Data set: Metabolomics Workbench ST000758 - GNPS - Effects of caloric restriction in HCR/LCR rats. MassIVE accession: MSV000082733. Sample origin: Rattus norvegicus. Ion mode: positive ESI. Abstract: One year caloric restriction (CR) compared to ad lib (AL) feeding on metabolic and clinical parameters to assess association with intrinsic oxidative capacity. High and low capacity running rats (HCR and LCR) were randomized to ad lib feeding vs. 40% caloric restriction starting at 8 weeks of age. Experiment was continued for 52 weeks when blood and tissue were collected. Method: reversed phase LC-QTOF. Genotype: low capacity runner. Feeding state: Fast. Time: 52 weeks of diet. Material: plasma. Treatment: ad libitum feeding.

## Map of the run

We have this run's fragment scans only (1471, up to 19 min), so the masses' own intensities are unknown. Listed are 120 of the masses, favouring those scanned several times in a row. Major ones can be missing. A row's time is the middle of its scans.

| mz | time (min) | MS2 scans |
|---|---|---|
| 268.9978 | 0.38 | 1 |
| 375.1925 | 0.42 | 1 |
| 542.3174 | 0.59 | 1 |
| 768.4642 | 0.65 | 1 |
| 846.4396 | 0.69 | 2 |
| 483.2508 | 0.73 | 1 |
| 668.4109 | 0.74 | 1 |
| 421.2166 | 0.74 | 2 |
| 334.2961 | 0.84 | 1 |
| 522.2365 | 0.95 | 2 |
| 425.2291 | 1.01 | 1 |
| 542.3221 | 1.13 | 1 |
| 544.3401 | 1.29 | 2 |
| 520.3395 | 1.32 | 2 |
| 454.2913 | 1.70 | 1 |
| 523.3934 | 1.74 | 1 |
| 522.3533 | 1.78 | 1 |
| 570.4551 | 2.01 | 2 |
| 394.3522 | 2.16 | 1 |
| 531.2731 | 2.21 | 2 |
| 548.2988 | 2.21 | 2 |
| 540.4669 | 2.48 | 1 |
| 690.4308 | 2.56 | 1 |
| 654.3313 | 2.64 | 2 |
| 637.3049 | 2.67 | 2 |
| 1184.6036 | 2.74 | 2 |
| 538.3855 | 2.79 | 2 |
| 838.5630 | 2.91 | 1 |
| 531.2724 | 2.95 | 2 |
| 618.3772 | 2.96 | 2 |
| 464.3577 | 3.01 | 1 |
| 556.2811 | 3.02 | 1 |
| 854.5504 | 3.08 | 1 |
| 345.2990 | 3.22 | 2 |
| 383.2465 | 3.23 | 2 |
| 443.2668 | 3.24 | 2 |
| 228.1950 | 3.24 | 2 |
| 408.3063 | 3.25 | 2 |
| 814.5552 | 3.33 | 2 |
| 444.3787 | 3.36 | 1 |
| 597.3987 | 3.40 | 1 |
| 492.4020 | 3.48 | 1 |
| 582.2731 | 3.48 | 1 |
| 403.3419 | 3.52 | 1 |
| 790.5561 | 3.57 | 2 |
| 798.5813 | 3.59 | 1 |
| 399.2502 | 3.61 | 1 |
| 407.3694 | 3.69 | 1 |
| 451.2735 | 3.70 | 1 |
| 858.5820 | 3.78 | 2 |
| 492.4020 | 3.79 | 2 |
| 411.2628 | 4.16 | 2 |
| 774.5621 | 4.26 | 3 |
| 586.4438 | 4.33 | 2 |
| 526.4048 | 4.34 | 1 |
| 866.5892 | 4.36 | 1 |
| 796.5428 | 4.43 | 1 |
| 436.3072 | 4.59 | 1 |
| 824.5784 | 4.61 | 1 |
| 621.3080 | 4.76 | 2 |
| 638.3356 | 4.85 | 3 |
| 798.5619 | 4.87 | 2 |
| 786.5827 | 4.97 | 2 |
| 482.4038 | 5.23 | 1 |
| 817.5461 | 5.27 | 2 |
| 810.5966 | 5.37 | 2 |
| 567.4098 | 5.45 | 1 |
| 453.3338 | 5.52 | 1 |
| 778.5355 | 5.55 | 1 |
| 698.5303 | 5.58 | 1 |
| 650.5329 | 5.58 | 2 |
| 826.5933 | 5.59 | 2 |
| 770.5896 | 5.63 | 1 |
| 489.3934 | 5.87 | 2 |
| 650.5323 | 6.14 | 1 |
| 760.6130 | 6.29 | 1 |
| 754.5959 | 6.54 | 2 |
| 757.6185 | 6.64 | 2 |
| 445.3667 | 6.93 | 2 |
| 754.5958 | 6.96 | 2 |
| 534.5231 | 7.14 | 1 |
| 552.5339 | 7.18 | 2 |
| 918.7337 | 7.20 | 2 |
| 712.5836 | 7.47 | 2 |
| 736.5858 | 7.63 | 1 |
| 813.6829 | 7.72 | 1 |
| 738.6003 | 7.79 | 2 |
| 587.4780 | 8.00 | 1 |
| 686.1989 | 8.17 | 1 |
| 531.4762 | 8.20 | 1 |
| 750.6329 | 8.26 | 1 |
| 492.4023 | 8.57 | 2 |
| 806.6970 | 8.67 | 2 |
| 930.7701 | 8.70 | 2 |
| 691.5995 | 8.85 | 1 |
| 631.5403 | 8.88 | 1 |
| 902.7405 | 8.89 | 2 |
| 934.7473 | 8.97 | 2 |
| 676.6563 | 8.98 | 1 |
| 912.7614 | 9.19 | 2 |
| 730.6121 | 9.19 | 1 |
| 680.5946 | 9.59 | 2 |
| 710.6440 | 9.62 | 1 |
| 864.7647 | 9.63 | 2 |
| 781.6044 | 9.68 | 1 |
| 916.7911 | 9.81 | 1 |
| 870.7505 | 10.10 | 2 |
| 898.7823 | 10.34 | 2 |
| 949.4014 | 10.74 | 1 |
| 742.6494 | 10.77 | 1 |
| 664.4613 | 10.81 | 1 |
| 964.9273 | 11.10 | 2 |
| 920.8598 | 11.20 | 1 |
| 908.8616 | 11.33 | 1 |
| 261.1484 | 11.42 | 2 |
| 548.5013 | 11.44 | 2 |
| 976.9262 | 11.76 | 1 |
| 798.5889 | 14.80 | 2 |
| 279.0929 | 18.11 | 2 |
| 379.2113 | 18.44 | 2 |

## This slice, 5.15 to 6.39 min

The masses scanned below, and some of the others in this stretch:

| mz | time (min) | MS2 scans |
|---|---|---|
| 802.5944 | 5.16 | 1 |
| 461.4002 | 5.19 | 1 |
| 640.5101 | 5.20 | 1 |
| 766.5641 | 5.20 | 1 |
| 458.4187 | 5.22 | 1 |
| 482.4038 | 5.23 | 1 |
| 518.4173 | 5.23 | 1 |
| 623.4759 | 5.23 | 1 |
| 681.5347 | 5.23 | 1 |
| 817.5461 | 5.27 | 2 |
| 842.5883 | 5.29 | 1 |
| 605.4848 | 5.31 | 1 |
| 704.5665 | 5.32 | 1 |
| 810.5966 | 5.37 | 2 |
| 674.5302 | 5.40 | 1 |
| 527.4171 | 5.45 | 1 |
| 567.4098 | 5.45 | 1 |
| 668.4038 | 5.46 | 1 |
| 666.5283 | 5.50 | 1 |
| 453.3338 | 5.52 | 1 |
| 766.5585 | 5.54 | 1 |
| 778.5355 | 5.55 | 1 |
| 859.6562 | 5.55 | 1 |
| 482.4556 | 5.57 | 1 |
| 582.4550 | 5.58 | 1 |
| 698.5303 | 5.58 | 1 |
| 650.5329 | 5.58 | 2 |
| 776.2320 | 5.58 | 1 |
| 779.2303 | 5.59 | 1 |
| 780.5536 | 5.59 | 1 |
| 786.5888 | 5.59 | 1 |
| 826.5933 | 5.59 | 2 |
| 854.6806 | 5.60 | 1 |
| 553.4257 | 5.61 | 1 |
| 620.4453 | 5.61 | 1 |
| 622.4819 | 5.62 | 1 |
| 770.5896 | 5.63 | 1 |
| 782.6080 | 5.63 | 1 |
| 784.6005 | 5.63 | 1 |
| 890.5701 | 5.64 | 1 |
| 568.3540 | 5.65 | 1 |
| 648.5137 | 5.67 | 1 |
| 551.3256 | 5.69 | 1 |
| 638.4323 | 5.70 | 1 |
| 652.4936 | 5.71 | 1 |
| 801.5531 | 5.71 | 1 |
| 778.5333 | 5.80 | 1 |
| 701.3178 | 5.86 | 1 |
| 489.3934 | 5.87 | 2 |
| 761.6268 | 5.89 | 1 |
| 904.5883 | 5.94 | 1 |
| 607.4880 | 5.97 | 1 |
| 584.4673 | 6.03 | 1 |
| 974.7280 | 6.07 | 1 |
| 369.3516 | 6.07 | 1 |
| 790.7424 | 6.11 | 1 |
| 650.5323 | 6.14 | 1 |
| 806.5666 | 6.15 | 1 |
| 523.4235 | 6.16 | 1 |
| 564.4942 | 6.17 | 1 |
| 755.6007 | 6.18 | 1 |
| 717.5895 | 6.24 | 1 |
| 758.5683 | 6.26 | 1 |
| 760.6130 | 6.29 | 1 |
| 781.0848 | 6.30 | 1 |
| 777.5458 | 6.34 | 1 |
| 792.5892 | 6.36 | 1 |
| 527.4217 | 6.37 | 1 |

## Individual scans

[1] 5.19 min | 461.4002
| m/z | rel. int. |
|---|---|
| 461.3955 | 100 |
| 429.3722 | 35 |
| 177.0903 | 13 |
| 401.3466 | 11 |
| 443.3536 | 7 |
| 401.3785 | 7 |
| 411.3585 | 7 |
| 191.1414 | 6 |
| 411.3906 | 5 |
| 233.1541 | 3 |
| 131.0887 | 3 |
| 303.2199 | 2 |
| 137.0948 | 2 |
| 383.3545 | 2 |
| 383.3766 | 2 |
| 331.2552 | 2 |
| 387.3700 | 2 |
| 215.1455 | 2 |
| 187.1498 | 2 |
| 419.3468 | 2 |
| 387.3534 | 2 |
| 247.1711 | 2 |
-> Ion formula probably C30H53O3+. This scan alone may not settle the call.
Candidates for C30H52O3 [M+H]+, with the chance of each:
  0.16 Schleicherastatin 1, CCC(CC(O)C(C)C1CCC2C3C(OC)C=C4CC(O)CCC4(C)C3CCC12C)C(C)C
  0.05 COC1Cc2c(C)c(O)c(C)c(C)c2OC1(C)CCCC(C)CCCC(C)CCCC(C)C
  0.05 COCc1c(C)c(C)c(O)c2c1OC(C)(CCCC(C)CCCC(C)CCCC(C)C)CC2
  0.04 COC1(OC)CCC2(C)C(C1)C(=O)CC1C2CCC2(C)C(C(C)CCC(C)C(C)C)CCC12
  0.70 none of these
Peak assignments:
  461.3955 C30H53O3+ (precursor)
  429.3722 C29H49O2+ loss of CH4O
  401.3785 C28H49O+ loss of C2H4O2
  383.3545 C24H47O3+ loss of C6H6
  247.1711 C16H23O2+
  233.1541 C15H21O2+
  177.0903 C11H13O2+

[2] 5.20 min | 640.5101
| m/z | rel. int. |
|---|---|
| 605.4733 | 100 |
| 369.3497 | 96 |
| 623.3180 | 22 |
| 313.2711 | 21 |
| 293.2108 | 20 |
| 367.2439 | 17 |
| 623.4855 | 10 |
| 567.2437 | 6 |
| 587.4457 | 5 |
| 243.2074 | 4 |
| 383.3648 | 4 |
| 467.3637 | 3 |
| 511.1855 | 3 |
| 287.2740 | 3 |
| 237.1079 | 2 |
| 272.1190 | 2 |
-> Ion formula probably C37H70NO7+.

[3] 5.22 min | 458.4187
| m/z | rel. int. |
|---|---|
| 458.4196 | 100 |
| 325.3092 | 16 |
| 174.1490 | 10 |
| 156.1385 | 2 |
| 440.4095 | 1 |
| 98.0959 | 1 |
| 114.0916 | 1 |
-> Likely formula C27H55NO4 ([M+H]+, ion C27H56NO4+). Class: Fatty Acyls.
Candidates for C27H55NO4 [M+H]+, with the chance of each:
  0.10 CCCCCCCCCCCCCCCCCC(=O)OC(C)CN(CC(C)O)CC(C)O (in silico)
  0.90 none of these
Peak assignments:
  458.4196 C27H56NO4+ (precursor)
  440.4095 C27H54NO3+ loss of H2O
  325.3092 C21H41O2+
  174.1490 C9H20NO2+
  156.1385 C9H18NO+
  98.0959 C6H12N+

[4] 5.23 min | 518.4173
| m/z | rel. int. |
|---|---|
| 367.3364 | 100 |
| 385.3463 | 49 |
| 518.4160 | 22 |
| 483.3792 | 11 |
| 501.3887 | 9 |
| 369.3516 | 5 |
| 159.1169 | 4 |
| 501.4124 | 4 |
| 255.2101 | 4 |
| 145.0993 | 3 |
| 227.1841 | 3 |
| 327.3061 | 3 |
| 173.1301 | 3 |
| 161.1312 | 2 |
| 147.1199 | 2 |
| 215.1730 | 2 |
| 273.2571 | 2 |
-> Likely formula C32H52O4 ([M+NH4]+, ion C32H56NO4+). Class: Steroids and steroid derivatives.
Peak assignments:
  518.4160 C32H56NO4+ (precursor)
  385.3463 C27H45O+
  369.3516 C27H45+
  367.3364 C27H43+

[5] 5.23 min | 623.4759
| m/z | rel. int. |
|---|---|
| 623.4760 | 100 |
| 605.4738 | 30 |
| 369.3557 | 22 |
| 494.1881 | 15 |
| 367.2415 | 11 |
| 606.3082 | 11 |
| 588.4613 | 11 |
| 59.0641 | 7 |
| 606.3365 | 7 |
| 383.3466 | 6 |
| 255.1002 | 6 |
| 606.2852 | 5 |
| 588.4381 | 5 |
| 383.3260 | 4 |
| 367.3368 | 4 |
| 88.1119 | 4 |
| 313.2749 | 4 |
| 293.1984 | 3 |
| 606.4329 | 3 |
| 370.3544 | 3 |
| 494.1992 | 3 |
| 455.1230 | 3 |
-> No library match. No formula scored well. Neutral losses: H2O + NH3 to 588.4381. Fragments with one fitting formula: 88.1119 C5H14N+.

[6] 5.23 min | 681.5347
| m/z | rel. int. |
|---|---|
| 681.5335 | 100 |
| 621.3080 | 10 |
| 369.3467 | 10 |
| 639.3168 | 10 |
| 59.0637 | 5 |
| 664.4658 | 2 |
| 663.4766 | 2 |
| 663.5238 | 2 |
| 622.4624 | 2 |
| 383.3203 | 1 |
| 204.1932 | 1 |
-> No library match. No formula scored well. Neutral losses: H2O to 663.5238, C3H9N to 622.4624.

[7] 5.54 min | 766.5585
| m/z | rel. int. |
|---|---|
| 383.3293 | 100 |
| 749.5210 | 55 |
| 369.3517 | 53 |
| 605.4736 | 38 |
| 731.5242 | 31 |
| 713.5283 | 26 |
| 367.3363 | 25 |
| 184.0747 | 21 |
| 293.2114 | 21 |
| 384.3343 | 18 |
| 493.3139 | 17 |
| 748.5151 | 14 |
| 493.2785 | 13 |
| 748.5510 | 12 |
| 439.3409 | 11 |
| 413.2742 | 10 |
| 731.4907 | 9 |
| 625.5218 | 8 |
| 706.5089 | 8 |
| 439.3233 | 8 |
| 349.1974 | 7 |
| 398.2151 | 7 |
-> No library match. No formula scored well. Neutral losses: H2O to 748.5510, H2O + NH3 to 731.5242.

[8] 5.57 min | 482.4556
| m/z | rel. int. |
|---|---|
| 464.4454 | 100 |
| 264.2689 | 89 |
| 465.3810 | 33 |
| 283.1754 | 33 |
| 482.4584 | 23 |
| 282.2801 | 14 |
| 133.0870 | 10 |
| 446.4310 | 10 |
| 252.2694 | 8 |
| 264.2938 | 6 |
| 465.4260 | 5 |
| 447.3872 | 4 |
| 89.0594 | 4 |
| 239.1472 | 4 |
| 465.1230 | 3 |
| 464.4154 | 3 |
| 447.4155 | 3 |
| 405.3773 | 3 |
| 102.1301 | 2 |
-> Level 3: Cer 18:1;O2/12:0 | C30H59NO3 | [M+H]+. Double-bond positions are not determined.
Peak assignments:
  482.4584 C30H60NO3+ (precursor)
  464.4454 C30H58NO2+ loss of H2O
  282.2801 C18H36NO+
  264.2689 C18H34N+
  252.2694 C17H34N+

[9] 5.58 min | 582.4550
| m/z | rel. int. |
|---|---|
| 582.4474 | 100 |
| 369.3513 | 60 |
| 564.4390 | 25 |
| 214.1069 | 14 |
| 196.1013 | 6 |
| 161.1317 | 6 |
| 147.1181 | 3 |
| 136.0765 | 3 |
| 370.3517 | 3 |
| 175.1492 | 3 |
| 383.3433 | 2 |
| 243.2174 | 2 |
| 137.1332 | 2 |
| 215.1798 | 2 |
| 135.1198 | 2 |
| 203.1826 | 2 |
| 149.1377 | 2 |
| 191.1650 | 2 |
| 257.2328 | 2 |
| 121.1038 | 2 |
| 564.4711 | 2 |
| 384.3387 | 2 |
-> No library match. No formula scored well. Fragments with one fitting formula: 147.1181 C11H15+, 136.0765 C8H10NO+.

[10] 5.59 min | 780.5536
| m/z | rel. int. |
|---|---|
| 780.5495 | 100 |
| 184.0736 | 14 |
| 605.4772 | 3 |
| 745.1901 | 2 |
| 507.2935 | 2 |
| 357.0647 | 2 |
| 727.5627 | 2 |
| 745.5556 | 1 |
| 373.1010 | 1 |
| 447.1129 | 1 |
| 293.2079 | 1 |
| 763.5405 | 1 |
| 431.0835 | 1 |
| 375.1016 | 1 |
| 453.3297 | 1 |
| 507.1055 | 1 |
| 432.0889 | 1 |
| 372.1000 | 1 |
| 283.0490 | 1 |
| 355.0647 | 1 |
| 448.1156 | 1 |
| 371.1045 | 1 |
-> [M+H]+ of PC 36:5, C44H78NO8P (rule-based lipid annotation). Sum composition; the individual chains are not resolved.
Peak assignments:
  780.5495 C44H79NO8P+ (precursor)
  184.0736 C5H15NO4P+

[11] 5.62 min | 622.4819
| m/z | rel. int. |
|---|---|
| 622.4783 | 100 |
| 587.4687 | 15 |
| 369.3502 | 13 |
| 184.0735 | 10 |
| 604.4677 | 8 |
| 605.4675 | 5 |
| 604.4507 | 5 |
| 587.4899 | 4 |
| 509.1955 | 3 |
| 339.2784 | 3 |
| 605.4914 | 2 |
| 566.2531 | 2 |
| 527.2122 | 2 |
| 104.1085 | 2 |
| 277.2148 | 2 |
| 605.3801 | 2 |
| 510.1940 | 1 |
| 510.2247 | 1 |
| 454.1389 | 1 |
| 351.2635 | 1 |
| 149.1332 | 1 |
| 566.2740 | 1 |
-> Tentatively the lipid PC O-25:0 (C33H68NO7P, [M+H]+). This scan alone may not settle the call.
Peak assignments:
  622.4783 C33H69NO7P+ (precursor)
  604.4677 C33H67NO6P+ loss of H2O
  351.2635 C18H40O4P+
  277.2148 C18H29O2+
  184.0735 C5H15NO4P+
  149.1332 C11H17+

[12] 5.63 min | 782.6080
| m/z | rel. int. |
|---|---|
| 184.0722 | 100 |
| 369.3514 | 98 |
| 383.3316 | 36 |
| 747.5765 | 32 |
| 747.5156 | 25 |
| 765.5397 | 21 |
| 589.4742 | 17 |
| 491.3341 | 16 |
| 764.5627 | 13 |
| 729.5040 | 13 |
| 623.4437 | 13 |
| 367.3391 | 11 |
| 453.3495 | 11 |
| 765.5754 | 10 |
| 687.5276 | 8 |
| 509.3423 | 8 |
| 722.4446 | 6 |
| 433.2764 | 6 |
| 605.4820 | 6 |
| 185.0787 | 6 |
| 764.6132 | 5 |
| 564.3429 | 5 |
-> The ion is best explained as C45H85NO7P+.
Peak assignments:
  765.5754 C45H82O7P+ loss of NH3
  687.5276 C39H76O7P+ loss of C6H9N
  623.4437 C36H64O6P+
  589.4742 C37H66O3P+
  509.3423 C29H50O5P+
  453.3495 C27H50O3P+
  383.3316 C27H43O+
  369.3514 C27H45+
  184.0722 C5H15NO4P+

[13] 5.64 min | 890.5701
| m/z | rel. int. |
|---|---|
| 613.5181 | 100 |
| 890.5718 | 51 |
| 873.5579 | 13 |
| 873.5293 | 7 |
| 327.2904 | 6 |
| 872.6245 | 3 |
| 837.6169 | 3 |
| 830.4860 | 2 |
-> Fragments are those of a phosphatidylinositol. Mass fits PI 37:4, C46H81O13P, as [M+NH4]+. Only the total of carbons and double bonds is known.
Peak assignments:
  890.5718 C46H85NO13P+ (precursor)
  613.5181 C40H69O4+
  327.2904 C20H39O3+

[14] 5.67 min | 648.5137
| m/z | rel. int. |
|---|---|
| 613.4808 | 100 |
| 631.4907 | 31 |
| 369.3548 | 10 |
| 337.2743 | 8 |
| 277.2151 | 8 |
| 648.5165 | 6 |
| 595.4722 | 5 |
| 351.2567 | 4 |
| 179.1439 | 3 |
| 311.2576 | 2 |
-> Ion formula probably C37H71NNaO6+. Another ion of the same compound would help confirm this.
Peak assignments:
  648.5165 C37H71NNaO6+ (precursor)
  631.4907 C37H68NaO6+ loss of NH3
  337.2743 C21H37O3+

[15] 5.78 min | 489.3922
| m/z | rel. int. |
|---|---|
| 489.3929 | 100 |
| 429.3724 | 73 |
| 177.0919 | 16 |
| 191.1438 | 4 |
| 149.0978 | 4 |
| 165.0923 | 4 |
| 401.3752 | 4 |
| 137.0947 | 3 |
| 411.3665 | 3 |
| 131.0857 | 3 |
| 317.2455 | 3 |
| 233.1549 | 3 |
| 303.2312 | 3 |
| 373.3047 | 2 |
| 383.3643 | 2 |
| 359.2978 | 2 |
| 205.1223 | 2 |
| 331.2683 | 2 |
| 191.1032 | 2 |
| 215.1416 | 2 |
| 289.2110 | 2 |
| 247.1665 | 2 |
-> The ion is C31H53O4+.
Peak assignments:
  489.3929 C31H53O4+ (precursor)
  429.3724 C29H49O2+ loss of C2H4O2
  401.3752 C28H49O+ loss of C3H4O3
  317.2455 C21H33O2+
  303.2312 C20H31O2+
  233.1549 C15H21O2+
  191.1438 C13H19O+
  177.0919 C11H13O2+
  165.0923 C10H13O2+
  131.0857 C10H11+

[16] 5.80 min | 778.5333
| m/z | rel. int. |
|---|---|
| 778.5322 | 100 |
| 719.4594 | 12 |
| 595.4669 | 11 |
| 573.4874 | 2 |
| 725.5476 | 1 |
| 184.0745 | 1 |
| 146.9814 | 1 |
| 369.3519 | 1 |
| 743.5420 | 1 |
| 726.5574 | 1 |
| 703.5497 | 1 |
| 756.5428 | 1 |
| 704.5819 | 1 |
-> Ion formula probably C42H78NNaO8P+.
Peak assignments:
  778.5322 C42H78NNaO8P+ (precursor)
  725.5476 C42H78O7P+ loss of NNaO
  719.4594 C39H69NaO8P+ loss of C3H9N
  146.9814 C2H5NaO4P+

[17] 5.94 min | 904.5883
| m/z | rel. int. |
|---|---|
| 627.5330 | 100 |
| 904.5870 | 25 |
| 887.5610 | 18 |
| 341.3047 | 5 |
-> Likely formula C47H83O13P ([M+NH4]+, ion C47H87NO13P+). Class: Glycerophospholipids.
Peak assignments:
  904.5870 C47H87NO13P+ (precursor)
  887.5610 C47H84O13P+ loss of NH3
  627.5330 C41H71O4+
  341.3047 C21H41O3+

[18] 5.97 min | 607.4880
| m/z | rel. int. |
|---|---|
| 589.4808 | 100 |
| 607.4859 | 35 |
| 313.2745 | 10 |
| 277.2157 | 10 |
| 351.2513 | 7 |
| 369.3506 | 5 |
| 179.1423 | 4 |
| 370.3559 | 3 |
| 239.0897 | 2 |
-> Likely formula C37H66O6 ([M+H]+, ion C37H67O6+). Class: Glycerolipids.
Peak assignments:
  589.4808 C37H65O5+ loss of H2O
  369.3506 C27H45+
  351.2513 C21H35O4+
  313.2745 C19H37O3+
  277.2157 C18H29O2+

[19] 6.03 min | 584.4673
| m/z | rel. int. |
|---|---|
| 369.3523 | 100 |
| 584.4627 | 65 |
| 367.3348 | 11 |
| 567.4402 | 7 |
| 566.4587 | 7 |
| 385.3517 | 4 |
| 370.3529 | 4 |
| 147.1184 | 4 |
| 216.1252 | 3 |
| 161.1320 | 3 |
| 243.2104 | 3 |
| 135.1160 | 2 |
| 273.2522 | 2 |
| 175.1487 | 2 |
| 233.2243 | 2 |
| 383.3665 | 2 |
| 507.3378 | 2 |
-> Likely formula C37H58O4 ([M+NH4]+, ion C37H62NO4+). Class: Steroids and steroid derivatives.
Candidates for C37H58O4 [M+NH4]+, with the chance of each:
  0.18 CC(C)CCCC(C)C1CCC2C3CC=C4CC(OC(=O)C56CCC(C)(C(=O)O5)C6(C)C)CCC4(C)C3CCC12C (in silico)
  0.03 CCCCCCCCC1CCC2C3CC=C4CC(OC(=O)C56CCC(C)(C(=O)O5)C6(C)C)CCC4(C)C3CCC12C (in silico)
  0.79 none of these
Peak assignments:
  584.4627 C37H62NO4+ (precursor)
  567.4402 C37H59O4+ loss of NH3
  566.4587 C37H60NO3+ loss of H2O
  369.3523 C27H45+
  367.3348 C27H43+

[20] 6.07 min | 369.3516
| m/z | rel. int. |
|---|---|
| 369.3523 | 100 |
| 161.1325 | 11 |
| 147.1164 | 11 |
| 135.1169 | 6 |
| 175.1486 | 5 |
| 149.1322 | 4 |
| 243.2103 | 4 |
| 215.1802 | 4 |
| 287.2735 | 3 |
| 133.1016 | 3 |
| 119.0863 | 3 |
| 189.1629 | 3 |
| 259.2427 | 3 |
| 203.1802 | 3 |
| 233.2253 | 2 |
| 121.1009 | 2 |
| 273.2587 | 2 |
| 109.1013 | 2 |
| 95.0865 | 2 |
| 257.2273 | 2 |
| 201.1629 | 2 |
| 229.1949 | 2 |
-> The ion is C27H45+. Class: Steroids and steroid derivatives. Possibly formed in the source.
Peak assignments:
  369.3523 C27H45+ (precursor)
  287.2735 C21H35+ loss of C6H10
  273.2587 C20H33+ loss of C7H12
  259.2427 C19H31+
  257.2273 C19H29+
  243.2103 C18H27+
  233.2253 C17H29+
  229.1949 C17H25+
  215.1802 C16H23+
  203.1802 C15H23+
  201.1629 C15H21+
  189.1629 C14H21+
  175.1486 C13H19+
  161.1325 C12H17+
  149.1322 C11H17+
  147.1164 C11H15+
  135.1169 C10H15+
  133.1016 C10H13+
  121.1009 C9H13+
  119.0863 C9H11+
  109.1013 C8H13+
  95.0865 C7H11+

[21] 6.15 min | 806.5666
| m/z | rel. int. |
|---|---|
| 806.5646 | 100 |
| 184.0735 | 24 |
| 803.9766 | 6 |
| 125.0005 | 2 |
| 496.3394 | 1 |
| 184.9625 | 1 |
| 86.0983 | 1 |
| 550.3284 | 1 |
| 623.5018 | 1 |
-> PC 38:6, C46H80NO8P, [M+H]+; phosphatidylcholine by its class-specific fragments. Only the total of carbons and double bonds is known.
Peak assignments:
  806.5646 C46H81NO8P+ (precursor)
  184.0735 C5H15NO4P+
  125.0005 C2H6O4P+

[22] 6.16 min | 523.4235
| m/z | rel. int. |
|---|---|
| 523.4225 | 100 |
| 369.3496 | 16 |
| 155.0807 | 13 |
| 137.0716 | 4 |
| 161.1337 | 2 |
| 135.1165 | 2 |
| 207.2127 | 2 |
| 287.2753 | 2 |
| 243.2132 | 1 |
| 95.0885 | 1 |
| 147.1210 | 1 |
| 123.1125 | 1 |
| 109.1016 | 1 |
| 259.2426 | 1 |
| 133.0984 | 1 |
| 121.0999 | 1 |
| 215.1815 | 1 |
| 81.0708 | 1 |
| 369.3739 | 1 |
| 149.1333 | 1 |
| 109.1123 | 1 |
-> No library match. Candidate ion formulas, none certain: C34H55N2O2+ 0.40. Fragments with one fitting formula: 161.1337 C12H17+, 135.1165 C10H15+, 109.1016 C8H13+.

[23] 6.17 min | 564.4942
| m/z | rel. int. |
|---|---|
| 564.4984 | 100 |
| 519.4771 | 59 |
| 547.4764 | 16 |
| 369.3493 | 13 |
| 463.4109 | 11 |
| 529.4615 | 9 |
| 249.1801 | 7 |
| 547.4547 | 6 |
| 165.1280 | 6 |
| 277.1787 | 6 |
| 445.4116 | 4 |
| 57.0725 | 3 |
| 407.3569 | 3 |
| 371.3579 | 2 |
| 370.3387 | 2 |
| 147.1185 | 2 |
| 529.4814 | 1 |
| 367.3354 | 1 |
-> Ion formula probably C35H66NO4+.
Peak assignments:
  564.4984 C35H66NO4+ (precursor)
  547.4764 C35H63O4+ loss of NH3
  529.4615 C35H61O3+ loss of H2O + NH3
  519.4771 C34H63O3+ loss of CH3NO
  277.1787 C17H25O3+
  165.1280 C11H17O+

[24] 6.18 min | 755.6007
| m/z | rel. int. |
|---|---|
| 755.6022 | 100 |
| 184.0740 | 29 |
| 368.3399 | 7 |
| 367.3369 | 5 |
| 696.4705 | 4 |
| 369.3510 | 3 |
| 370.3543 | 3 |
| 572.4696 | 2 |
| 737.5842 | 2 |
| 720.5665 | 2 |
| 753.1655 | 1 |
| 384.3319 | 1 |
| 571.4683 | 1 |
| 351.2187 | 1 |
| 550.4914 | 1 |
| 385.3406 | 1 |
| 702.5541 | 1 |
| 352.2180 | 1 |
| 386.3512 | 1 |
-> sphingomyelin; SM 38:3;O2; C43H83N2O6P; [M+H]+. Only the total of carbons and double bonds is known.
Peak assignments:
  755.6022 C43H84N2O6P+ (precursor)
  720.5665 C43H79NO5P+ loss of H2O + NH3
  369.3510 C27H45+
  367.3369 C27H43+
  184.0740 C5H15NO4P+

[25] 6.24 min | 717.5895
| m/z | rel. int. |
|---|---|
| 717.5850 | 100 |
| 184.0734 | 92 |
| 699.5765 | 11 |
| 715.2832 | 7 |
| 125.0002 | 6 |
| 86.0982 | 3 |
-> sphingomyelin; SM 35:1;O2; C40H81N2O6P; [M+H]+.
Peak assignments:
  717.5850 C40H82N2O6P+ (precursor)
  699.5765 C40H80N2O5P+ loss of H2O
  184.0734 C5H15NO4P+
  125.0002 C2H6O4P+

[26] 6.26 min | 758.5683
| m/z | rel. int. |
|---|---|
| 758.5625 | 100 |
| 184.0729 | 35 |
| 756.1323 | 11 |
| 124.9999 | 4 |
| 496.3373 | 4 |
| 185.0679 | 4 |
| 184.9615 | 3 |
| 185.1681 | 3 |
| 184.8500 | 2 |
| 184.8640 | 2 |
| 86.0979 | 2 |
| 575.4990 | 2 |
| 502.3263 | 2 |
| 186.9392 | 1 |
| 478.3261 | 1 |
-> PC 34:2, C42H80NO8P, [M+H]+; phosphatidylcholine by its class-specific fragments.
Peak assignments:
  758.5625 C42H81NO8P+ (precursor)
  502.3263 C26H49NO6P+
  496.3373 C24H51NO7P+
  185.0679 C8H11NO4+•
  184.0729 C5H15NO4P+
  124.9999 C2H6O4P+

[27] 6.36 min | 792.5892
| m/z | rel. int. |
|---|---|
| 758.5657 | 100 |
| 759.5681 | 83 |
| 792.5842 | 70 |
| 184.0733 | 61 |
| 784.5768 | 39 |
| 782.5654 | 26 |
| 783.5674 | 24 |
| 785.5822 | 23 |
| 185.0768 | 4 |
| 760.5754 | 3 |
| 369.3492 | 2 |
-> Level 3: PC O-38:6 | C46H82NO7P | [M+H]+. Sum composition; the individual chains are not resolved.
Peak assignments:
  792.5842 C46H83NO7P+ (precursor)
  758.5657 C46H79O6P+•
  184.0733 C5H15NO4P+

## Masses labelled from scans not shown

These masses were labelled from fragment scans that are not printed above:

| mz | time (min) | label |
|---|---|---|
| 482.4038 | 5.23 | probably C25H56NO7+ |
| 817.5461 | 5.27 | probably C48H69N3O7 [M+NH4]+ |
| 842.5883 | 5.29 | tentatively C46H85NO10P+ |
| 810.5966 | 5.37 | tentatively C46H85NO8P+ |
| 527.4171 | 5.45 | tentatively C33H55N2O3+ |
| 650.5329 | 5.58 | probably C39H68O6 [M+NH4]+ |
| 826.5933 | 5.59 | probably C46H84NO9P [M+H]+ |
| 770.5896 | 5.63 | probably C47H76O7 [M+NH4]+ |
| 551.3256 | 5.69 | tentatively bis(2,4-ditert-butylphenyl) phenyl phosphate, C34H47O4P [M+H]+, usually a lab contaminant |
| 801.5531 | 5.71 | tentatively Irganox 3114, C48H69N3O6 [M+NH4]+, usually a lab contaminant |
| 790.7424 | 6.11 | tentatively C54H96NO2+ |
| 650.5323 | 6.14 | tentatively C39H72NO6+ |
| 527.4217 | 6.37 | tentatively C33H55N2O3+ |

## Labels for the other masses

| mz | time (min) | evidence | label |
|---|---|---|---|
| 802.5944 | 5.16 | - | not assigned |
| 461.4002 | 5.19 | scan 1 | tentatively C30H53O3+ |
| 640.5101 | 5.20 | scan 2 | tentatively C37H70NO7+ |
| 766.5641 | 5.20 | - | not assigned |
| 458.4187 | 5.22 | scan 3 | probably C27H55NO4 [M+H]+ |
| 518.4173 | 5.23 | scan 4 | probably C32H52O4 [M+NH4]+ |
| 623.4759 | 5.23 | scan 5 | not assigned |
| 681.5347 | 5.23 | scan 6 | not assigned |
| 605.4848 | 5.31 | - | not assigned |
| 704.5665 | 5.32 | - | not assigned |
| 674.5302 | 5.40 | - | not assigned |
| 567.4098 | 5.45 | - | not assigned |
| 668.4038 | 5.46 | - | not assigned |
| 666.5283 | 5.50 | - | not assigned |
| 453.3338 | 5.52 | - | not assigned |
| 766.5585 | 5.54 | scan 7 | not assigned |
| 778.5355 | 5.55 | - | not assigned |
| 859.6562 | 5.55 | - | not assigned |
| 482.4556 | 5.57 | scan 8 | Cer 18:1;O2/12:0, C30H59NO3 [M+H]+ |
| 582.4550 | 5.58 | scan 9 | not assigned |
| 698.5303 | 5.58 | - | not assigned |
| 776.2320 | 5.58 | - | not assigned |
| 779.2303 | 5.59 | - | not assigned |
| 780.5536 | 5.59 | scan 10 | PC 36:5, C44H78NO8P [M+H]+ |
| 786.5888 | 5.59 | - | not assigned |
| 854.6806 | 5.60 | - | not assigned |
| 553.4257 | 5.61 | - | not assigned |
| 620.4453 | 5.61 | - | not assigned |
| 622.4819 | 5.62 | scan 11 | tentatively PC O-25:0, C33H68NO7P [M+H]+ |
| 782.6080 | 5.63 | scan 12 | C45H85NO7P+ |
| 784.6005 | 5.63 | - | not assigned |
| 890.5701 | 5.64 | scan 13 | PI 37:4, C46H81O13P [M+NH4]+ |
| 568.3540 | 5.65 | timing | probably [M+NH4]+ of the molecule that gives 551.3256 (tentatively bis(2,4-ditert-butylphenyl) phenyl phosphate), usually a lab contaminant |
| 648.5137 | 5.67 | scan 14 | tentatively C37H71NNaO6+ |
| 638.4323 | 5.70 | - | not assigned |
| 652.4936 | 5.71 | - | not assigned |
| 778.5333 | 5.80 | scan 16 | tentatively C42H78NNaO8P+ |
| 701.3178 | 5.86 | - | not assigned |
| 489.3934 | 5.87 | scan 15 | C31H53O4+ |
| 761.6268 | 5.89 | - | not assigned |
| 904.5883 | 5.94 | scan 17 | probably C47H83O13P [M+NH4]+ |
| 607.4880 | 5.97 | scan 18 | probably C37H66O6 [M+H]+ |
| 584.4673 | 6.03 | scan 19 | probably C37H58O4 [M+NH4]+ |
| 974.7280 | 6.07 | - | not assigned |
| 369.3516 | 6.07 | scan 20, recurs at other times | C27H45+ (perhaps background, or a peak's tail) |
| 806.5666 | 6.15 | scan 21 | PC 38:6, C46H80NO8P [M+H]+ |
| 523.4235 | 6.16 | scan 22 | not assigned |
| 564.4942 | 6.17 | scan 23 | tentatively C35H66NO4+ |
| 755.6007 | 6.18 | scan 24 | SM 38:3;O2, C43H83N2O6P [M+H]+ |
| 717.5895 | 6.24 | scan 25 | SM 35:1;O2, C40H81N2O6P [M+H]+ |
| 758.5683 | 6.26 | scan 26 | PC 34:2, C42H80NO8P [M+H]+ |
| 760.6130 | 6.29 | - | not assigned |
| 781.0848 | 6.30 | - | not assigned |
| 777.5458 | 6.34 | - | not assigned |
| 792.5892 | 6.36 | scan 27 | PC O-38:6, C46H82NO7P [M+H]+ |

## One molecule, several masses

- At 5.69 min, 2 masses probably come from one molecule, tentatively bis(2,4-ditert-butylphenyl) phenyl phosphate (C34H47O4P), usually a lab contaminant: 551.3256 [M+H]+ and 568.3540 [M+NH4]+.